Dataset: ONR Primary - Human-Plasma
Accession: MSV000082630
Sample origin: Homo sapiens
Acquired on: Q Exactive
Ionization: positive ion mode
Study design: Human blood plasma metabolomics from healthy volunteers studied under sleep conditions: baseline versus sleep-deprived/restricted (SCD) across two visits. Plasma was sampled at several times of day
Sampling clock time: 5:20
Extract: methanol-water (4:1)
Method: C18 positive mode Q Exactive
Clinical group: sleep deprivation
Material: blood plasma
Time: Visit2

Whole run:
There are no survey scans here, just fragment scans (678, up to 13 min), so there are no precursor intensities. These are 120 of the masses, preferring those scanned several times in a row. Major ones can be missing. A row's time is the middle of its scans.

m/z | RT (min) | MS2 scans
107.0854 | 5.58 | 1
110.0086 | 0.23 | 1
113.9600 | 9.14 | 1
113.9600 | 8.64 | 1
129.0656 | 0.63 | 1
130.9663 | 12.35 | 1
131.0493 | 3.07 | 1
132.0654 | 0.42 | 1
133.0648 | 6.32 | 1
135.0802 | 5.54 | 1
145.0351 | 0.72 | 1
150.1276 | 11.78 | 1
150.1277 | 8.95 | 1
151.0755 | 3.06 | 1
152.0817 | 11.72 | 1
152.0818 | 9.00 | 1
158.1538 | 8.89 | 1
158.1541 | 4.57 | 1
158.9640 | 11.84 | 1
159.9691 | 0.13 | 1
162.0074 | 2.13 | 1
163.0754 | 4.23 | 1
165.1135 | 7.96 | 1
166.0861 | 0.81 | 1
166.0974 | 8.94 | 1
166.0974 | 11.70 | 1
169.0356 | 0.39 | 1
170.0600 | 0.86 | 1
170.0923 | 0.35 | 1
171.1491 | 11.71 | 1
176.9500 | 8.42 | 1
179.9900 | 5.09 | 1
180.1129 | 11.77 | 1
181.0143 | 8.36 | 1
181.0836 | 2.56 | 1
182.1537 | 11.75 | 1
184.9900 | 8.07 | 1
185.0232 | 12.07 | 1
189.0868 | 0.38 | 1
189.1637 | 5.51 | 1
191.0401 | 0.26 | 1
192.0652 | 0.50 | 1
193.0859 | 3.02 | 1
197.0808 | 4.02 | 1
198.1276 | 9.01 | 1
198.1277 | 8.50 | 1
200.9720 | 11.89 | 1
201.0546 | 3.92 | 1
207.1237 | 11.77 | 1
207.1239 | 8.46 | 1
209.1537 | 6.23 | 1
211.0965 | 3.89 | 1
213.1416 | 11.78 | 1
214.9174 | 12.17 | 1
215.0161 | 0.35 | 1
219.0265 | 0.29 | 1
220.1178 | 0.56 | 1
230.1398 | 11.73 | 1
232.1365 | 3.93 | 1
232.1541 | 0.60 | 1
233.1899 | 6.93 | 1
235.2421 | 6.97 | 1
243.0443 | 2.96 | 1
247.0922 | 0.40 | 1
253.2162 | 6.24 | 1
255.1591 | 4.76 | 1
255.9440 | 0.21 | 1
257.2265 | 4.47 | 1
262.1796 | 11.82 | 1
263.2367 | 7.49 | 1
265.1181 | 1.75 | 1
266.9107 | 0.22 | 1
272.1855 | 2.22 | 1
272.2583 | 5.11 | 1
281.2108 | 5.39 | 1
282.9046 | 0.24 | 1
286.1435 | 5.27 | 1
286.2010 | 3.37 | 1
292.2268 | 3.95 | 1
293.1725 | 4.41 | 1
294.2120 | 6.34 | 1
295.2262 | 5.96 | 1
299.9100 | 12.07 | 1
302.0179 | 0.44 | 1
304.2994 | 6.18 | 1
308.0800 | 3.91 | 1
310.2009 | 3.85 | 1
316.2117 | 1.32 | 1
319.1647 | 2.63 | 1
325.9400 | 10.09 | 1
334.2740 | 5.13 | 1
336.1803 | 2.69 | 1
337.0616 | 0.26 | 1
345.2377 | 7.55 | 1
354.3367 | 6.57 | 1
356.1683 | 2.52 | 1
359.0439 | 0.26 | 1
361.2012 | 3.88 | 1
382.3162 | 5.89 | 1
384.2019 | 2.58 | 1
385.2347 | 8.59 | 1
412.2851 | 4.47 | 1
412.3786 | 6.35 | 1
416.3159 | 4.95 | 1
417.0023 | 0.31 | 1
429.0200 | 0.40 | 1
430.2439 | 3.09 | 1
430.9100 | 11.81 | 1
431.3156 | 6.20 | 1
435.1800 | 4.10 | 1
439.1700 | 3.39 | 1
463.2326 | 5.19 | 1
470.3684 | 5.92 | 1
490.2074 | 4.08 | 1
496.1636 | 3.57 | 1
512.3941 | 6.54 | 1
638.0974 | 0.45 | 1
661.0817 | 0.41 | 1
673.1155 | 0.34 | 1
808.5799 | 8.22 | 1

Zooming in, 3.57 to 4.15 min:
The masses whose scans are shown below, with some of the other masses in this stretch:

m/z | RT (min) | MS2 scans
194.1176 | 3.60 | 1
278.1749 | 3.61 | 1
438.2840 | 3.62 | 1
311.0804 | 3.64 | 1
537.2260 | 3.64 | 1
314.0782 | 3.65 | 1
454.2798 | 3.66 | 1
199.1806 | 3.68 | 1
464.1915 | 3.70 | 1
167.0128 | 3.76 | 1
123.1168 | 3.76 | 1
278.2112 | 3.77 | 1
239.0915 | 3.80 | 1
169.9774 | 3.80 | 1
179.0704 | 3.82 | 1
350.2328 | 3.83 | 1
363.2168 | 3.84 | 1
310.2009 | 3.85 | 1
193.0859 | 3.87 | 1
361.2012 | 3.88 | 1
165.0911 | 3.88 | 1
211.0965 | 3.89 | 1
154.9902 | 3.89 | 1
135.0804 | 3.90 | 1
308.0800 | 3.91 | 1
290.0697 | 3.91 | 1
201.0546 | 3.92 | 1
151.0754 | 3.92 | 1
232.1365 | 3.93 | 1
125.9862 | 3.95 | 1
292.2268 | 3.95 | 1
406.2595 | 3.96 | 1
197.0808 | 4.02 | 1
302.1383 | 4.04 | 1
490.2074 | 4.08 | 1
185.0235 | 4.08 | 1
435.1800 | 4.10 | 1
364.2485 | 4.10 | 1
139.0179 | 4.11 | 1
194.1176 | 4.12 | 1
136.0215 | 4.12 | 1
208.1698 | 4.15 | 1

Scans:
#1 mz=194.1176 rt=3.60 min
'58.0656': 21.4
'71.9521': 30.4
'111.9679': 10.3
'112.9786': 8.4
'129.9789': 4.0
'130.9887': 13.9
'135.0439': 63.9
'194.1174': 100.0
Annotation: Ion C11H16NO2+, likely [M]+ of C11H16NO2; structure open. Estimated probability 0.81.
Fragment ions:
  58.0656: C3H8N+
  135.0439: C8H7O2+
  194.1174: precursor
Ranked candidates for C11H16NO2 [M]+:
  (4-carboxyphenyl)methyl-trimethylazanium, C[N+](C)(C)Cc1ccc(C(=O)O)cc1 (0.48)
  (3-carboxyphenyl)methyl-trimethylazanium, C[N+](C)(C)Cc1cccc(C(=O)O)c1 (0.03)
  something else (0.49)

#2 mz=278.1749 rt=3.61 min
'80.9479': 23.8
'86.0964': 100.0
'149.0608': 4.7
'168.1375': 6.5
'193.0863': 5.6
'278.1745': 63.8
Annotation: [M+H]+ of C16H23NO3, probably O=C(CCCCc1ccc(O)c(O)c1)N1CCCCC1. Estimated probability 0.77. Likely class: Piperidines.
Fragment ions:
  86.0964: C5H12N+ from *N1CCCCC1
  168.1375: C10H18NO+ from *CCCCC(=O)N1CCCCC1
  193.0863: C11H13O3+ from *C(=O)CCCCc1ccc(O)c(O)c1
  278.1745: precursor
Ranked candidates for C16H23NO3 [M+H]+:
  O=C(CCCCc1ccc(O)c(O)c1)N1CCCCC1 (0.77)
  something else (0.23)

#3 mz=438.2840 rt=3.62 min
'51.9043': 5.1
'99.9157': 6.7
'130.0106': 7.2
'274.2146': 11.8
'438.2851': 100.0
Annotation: Ion formula probably C24H40NO6+. A better scan would help confirm this.

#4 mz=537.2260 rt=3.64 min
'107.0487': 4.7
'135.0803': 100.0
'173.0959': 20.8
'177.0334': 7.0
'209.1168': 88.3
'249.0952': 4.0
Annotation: Ion formula probably C26H37N2O8S+. Estimated probability 0.84.
Fragment ions:
  107.0487: C7H7O+
  135.0803: C9H11O+
  173.0959: C12H13O+
  209.1168: C12H17O3+
  249.0952: C14H17O2S+

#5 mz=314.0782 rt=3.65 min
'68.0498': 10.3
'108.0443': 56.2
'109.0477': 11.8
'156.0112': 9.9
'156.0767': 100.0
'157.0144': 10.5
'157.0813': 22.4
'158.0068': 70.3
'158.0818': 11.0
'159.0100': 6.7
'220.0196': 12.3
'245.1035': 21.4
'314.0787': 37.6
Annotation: By mass alone: 156.0767 C6H10N3O2+, 108.0443 C6H6NO+, 68.0498 C4H6N+. No confident formula. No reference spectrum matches.

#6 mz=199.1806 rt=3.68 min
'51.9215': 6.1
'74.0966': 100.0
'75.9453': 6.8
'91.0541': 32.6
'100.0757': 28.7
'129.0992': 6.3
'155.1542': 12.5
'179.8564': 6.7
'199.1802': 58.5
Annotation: Ion C11H23N2O+, likely [M+H]+ of C11H22N2O; structure open. Estimated probability 0.90. Likely class: Organic carbonic acids and derivatives.
Fragment ions:
  74.0966: C4H12N+
  91.0541: C7H7+
  100.0757: C5H10NO+
  155.1542: C9H19N2+
  199.1802: precursor
Ranked candidates for C11H22N2O [M+H]+:
  3-cyclohexyl-1,1-diethylurea, CCN(CC)C(=O)NC1CCCCC1 (0.20)
  something else (0.80)

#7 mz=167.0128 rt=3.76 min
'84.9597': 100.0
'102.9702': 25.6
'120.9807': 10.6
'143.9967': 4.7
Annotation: Likely inorganic or metal-containing ion. Estimated probability 0.80.

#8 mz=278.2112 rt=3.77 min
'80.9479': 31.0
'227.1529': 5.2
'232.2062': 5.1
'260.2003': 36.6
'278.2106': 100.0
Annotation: Ion C17H28NO2+, likely [M+H]+ of C17H27NO2; structure open. A better scan would help confirm this. Estimated probability 0.71.
Fragment ions:
  232.2062: C16H26N+
  260.2003: C17H26NO+
  278.2106: precursor
Ranked candidates for C17H27NO2 [M+H]+:
  CC1CC(O)C23CC4CN(C)CCC4C2C(=O)CC3C1 (0.06)
  CC1CC2CC(=O)C3CCCN4CCCCC23C4(O)C1 (0.04)
  something else (0.90)

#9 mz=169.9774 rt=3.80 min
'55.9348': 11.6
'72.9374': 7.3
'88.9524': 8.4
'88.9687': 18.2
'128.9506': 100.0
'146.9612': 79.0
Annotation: Likely inorganic or metal-containing ion. Estimated probability 0.80.

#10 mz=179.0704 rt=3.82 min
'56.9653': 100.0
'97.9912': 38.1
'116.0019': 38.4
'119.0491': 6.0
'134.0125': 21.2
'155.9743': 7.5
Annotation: Composition C10H11O3+; not identified further. May be an in-source fragment. Much of the strong signal is not assigned to this ion.

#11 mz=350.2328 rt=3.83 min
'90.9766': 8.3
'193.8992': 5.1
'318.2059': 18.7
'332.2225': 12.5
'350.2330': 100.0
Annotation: Ion C20H32NO4+, likely [M+H]+ of C20H31NO4; structure open. Estimated probability 0.71.
Fragment ions:
  318.2059: C19H28NO3+
  332.2225: C20H30NO3+
  350.2330: precursor

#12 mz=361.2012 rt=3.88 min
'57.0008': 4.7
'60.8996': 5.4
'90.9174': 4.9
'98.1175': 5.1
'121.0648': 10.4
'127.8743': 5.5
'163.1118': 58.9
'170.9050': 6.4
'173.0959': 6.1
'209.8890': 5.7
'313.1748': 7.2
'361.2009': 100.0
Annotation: Tentatively Cortisone, CC12CCC(=O)C=C1CCC1C2C(=O)CC2(C)C1CCC2(O)C(=O)CO (C21H28O5, [M+H]+). Estimated probability 0.55.
Fragment ions:
  121.0648: C8H9O+
  163.1118: C11H15O+
  173.0959: C12H13O+
  361.2009: precursor
Ranked candidates for C21H28O5 [M+H]+:
  Cortisone, CC12CCC(=O)C=C1CCC1C2C(=O)CC2(C)C1CCC2(O)C(=O)CO (0.55)
  CC12CCC(=O)CC1CCC1C2C(=O)CC2(C)C1C=CC2(O)C(=O)CO (0.05)
  something else (0.40)

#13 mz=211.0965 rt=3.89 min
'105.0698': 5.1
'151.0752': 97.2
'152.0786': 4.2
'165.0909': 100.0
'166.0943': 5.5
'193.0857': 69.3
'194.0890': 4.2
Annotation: [M+H]+ of C11H14O4; a weak lead is 3-(3,5-dimethoxyphenyl)propanoic acid, COc1cc(CCC(=O)O)cc(OC)c1 or something close to it. Estimated probability 0.51. Likely class: Phenylpropanoic acids.
Fragment ions:
  105.0698: C8H9+
  151.0752: C9H11O2+
  165.0909: C10H13O2+
  193.0857: C11H13O3+
Ranked candidates for C11H14O4 [M+H]+:
  3-(3,5-dimethoxyphenyl)propanoic acid, COc1cc(CCC(=O)O)cc(OC)c1 (0.38)
  something else (0.62)

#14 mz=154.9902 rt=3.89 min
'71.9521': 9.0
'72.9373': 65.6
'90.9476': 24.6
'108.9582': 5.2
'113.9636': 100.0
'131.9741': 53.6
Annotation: Likely inorganic or metal-containing ion. Estimated probability 0.80.

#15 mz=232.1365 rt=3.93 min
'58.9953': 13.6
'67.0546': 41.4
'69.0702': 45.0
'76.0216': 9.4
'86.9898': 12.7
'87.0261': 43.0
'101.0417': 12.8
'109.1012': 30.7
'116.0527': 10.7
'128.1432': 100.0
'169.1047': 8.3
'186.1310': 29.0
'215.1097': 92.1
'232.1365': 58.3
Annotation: [M+H]+ of C11H21NO2S, probably 2-heptyl-1,3-thiazolidine-4-carboxylic acid, CCCCCCCC1NC(C(=O)O)CS1. Estimated probability 0.70.
Fragment ions:
  58.9953: C2H3S+
  67.0546: C5H7+
  69.0702: C5H9+
  76.0216: C2H6NS+
  86.9898: C3H3OS+
  87.0261: C4H7S+
  101.0417: C5H9S+
  109.1012: C8H13+
  116.0527: C5H10NS+
  128.1432: C8H18N+
  169.1047: C10H17S+
  186.1310: C10H20NS+
  215.1097: C11H19O2S+
  232.1365: precursor
Ranked candidates for C11H21NO2S [M+H]+:
  2-heptyl-1,3-thiazolidine-4-carboxylic acid, CCCCCCCC1NC(C(=O)O)CS1 (0.70)
  2-heptan-3-yl-1,3-thiazolidine-4-carboxylic acid, CCCCC(CC)C1NC(C(=O)O)CS1 (0.03)
  something else (0.27)

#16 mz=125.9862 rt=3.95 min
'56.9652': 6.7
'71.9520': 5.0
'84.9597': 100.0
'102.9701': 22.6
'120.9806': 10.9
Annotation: Reads as calcium adduct ion (CaC3H4NO2+). Estimated probability 0.65.

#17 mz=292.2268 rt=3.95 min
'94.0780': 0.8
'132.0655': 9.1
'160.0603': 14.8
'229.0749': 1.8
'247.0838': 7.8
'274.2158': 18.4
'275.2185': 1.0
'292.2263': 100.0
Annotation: Ion formula probably C18H30NO2+.

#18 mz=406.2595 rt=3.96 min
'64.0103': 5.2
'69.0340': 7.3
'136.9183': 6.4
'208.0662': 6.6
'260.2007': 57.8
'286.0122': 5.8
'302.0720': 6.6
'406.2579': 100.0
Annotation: Ion formula probably C23H36NO5+. A better scan would help confirm this. Estimated probability 0.69.
Fragment ions:
  69.0340: C4H5O+
  260.2007: C17H26NO+
  406.2579: precursor

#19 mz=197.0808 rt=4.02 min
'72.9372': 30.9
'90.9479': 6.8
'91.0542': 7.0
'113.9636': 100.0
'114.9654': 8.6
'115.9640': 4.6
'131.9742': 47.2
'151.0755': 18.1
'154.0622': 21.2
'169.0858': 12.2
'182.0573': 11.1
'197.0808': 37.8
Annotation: Ion C10H13O4+, likely [M+H]+ of C10H12O4; structure open. Much of the strong signal is not assigned to this ion.

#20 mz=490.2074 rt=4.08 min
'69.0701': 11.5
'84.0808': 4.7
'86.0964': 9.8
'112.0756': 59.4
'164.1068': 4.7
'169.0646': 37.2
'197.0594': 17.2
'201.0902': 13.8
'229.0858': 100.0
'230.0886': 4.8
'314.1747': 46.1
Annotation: Ion C25H32NO9+, likely [M+H]+ of C25H31NO9; structure open. Estimated probability 0.89. Likely class: Organooxygen compounds.
Fragment ions:
  69.0701: C5H9+
  84.0808: C5H10N+
  86.0964: C5H12N+
  112.0756: C6H10NO+
  164.1068: C10H14NO+
  169.0646: C12H9O+
  197.0594: C13H9O2+
  201.0902: C13H13O2+
  229.0858: C14H13O3+
  314.1747: C19H24NO3+
Ranked candidates for C25H31NO9 [M+H]+:
  COc1cc(C=CC=CC=CC(=O)N2CCCCC2)ccc1OC1OC(C(=O)O)C(O)C(O)C1O (in silico) (0.15)
  something else (0.85)

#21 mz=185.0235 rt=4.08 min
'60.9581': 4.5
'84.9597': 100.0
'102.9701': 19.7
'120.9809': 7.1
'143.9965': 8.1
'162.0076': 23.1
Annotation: Reads as calcium adduct ion (CaC5H9N2O3+). Estimated probability 0.93.

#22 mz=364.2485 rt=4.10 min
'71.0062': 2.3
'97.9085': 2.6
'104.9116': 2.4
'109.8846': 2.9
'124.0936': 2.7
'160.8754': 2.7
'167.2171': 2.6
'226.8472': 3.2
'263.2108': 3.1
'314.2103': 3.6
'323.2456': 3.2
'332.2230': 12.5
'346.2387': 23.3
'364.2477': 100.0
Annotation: Composition C21H34NO4+; not identified further. A better scan would help confirm this. Estimated probability 0.97.
Fragment ions:
  314.2103: C20H28NO2+
  323.2456: C19H33NO3+•
  332.2230: C20H30NO3+
  346.2387: C21H32NO3+
  364.2477: precursor
Ranked candidates for C21H33NO4 [M+H]+:
  Cardiopetalidine, CCN1CC2(C)CCC(O)C34C5CC6CCC(O)(C5C6O)C(O)(CC23)C14 (0.11)
  COc1cc2c(cc1OCCCO)CCN1CC(CC(C)C)C(O)CC21 (0.05)
  CCN1CC2(C)CCC(O)C34C1C(CC23)C1(O)CC2(OC)CC4C21CO (0.05)
  something else (0.79)

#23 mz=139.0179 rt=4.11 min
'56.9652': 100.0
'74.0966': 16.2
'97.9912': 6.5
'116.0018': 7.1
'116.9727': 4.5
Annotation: Likely inorganic or metal-containing ion. Estimated probability 0.80.

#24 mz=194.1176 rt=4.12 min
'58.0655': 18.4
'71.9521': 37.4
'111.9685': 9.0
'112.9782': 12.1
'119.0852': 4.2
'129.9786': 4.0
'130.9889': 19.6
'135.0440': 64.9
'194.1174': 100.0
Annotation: Ion C11H16NO2+, likely [M]+ of C11H16NO2; structure open. Estimated probability 0.81.
Fragment ions:
  58.0655: C3H8N+
  119.0852: C9H11+
  135.0440: C8H7O2+
  194.1174: precursor
Ranked candidates for C11H16NO2 [M]+:
  (4-carboxyphenyl)methyl-trimethylazanium, C[N+](C)(C)Cc1ccc(C(=O)O)cc1 (0.48)
  (3-carboxyphenyl)methyl-trimethylazanium, C[N+](C)(C)Cc1cccc(C(=O)O)c1 (0.03)
  something else (0.49)

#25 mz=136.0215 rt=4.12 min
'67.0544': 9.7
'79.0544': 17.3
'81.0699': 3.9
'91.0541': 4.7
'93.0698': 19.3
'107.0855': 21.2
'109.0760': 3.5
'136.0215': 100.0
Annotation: Ion formula probably C7H6NS+.

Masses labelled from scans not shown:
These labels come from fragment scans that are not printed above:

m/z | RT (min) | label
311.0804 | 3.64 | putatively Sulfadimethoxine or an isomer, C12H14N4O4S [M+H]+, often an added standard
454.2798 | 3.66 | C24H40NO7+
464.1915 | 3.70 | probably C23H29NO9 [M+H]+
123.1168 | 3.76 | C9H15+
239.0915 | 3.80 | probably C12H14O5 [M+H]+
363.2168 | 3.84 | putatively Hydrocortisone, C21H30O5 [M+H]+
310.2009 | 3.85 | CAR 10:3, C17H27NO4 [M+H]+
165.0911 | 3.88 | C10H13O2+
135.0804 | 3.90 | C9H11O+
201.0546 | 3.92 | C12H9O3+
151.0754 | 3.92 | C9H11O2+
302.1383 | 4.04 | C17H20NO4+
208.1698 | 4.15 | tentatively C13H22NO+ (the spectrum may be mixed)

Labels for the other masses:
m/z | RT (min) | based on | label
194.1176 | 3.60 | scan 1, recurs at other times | probably C11H16NO2 [M]+ (perhaps background, or a peak's tail)
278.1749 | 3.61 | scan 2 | likely O=C(CCCCc1ccc(O)c(O)c1)N1CCCCC1, C16H23NO3 [M+H]+
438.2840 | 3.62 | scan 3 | tentatively C24H40NO6+
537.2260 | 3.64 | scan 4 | tentatively C26H37N2O8S+
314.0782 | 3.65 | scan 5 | no label
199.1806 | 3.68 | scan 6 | probably C11H22N2O [M+H]+
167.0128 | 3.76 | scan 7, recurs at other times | probably an inorganic or metal-containing ion (perhaps background, or a peak's tail)
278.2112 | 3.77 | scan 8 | probably C17H27NO2 [M+H]+
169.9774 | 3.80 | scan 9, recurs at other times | probably an inorganic or metal-containing ion (perhaps background, or a peak's tail)
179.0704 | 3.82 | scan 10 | probably C10H11O3+ (the spectrum may be mixed)
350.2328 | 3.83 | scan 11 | probably C20H31NO4 [M+H]+
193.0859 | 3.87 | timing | probably [M+H-H2O]+ of the molecule that gives 211.0965 (tentatively 3-(3,5-dimethoxyphenyl)propanoic acid or an isomer)
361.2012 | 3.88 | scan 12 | tentatively Cortisone, C21H28O5 [M+H]+
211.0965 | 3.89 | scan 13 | tentatively 3-(3,5-dimethoxyphenyl)propanoic acid or an isomer, C11H14O4 [M+H]+
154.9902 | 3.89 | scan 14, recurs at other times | probably an inorganic or metal-containing ion (perhaps background, or a peak's tail)
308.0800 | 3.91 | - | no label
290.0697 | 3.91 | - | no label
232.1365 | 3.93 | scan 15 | likely 2-heptyl-1,3-thiazolidine-4-carboxylic acid, C11H21NO2S [M+H]+
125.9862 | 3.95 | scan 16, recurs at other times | probably a calcium adduct ion (perhaps background, or a peak's tail)
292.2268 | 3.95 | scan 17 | tentatively C18H30NO2+
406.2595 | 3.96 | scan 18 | tentatively C23H36NO5+
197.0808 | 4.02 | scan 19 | probably C10H12O4 [M+H]+ (the spectrum may be mixed)
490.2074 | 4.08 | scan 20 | probably C25H31NO9 [M+H]+
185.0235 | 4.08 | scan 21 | probably a calcium adduct ion
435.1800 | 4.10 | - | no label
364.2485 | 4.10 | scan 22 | probably C21H34NO4+
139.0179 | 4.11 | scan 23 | probably an inorganic or metal-containing ion
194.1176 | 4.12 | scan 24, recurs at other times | probably C11H16NO2 [M]+ (perhaps background, or a peak's tail)
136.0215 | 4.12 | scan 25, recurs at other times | tentatively C7H6NS+ (perhaps background, or a peak's tail)

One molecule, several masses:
- At 3.89 min, 2 masses probably come from one molecule, tentatively 3-(3,5-dimethoxyphenyl)propanoic acid or an isomer (C11H14O4): 211.0965 [M+H]+ and 193.0859 [M+H-H2O]+.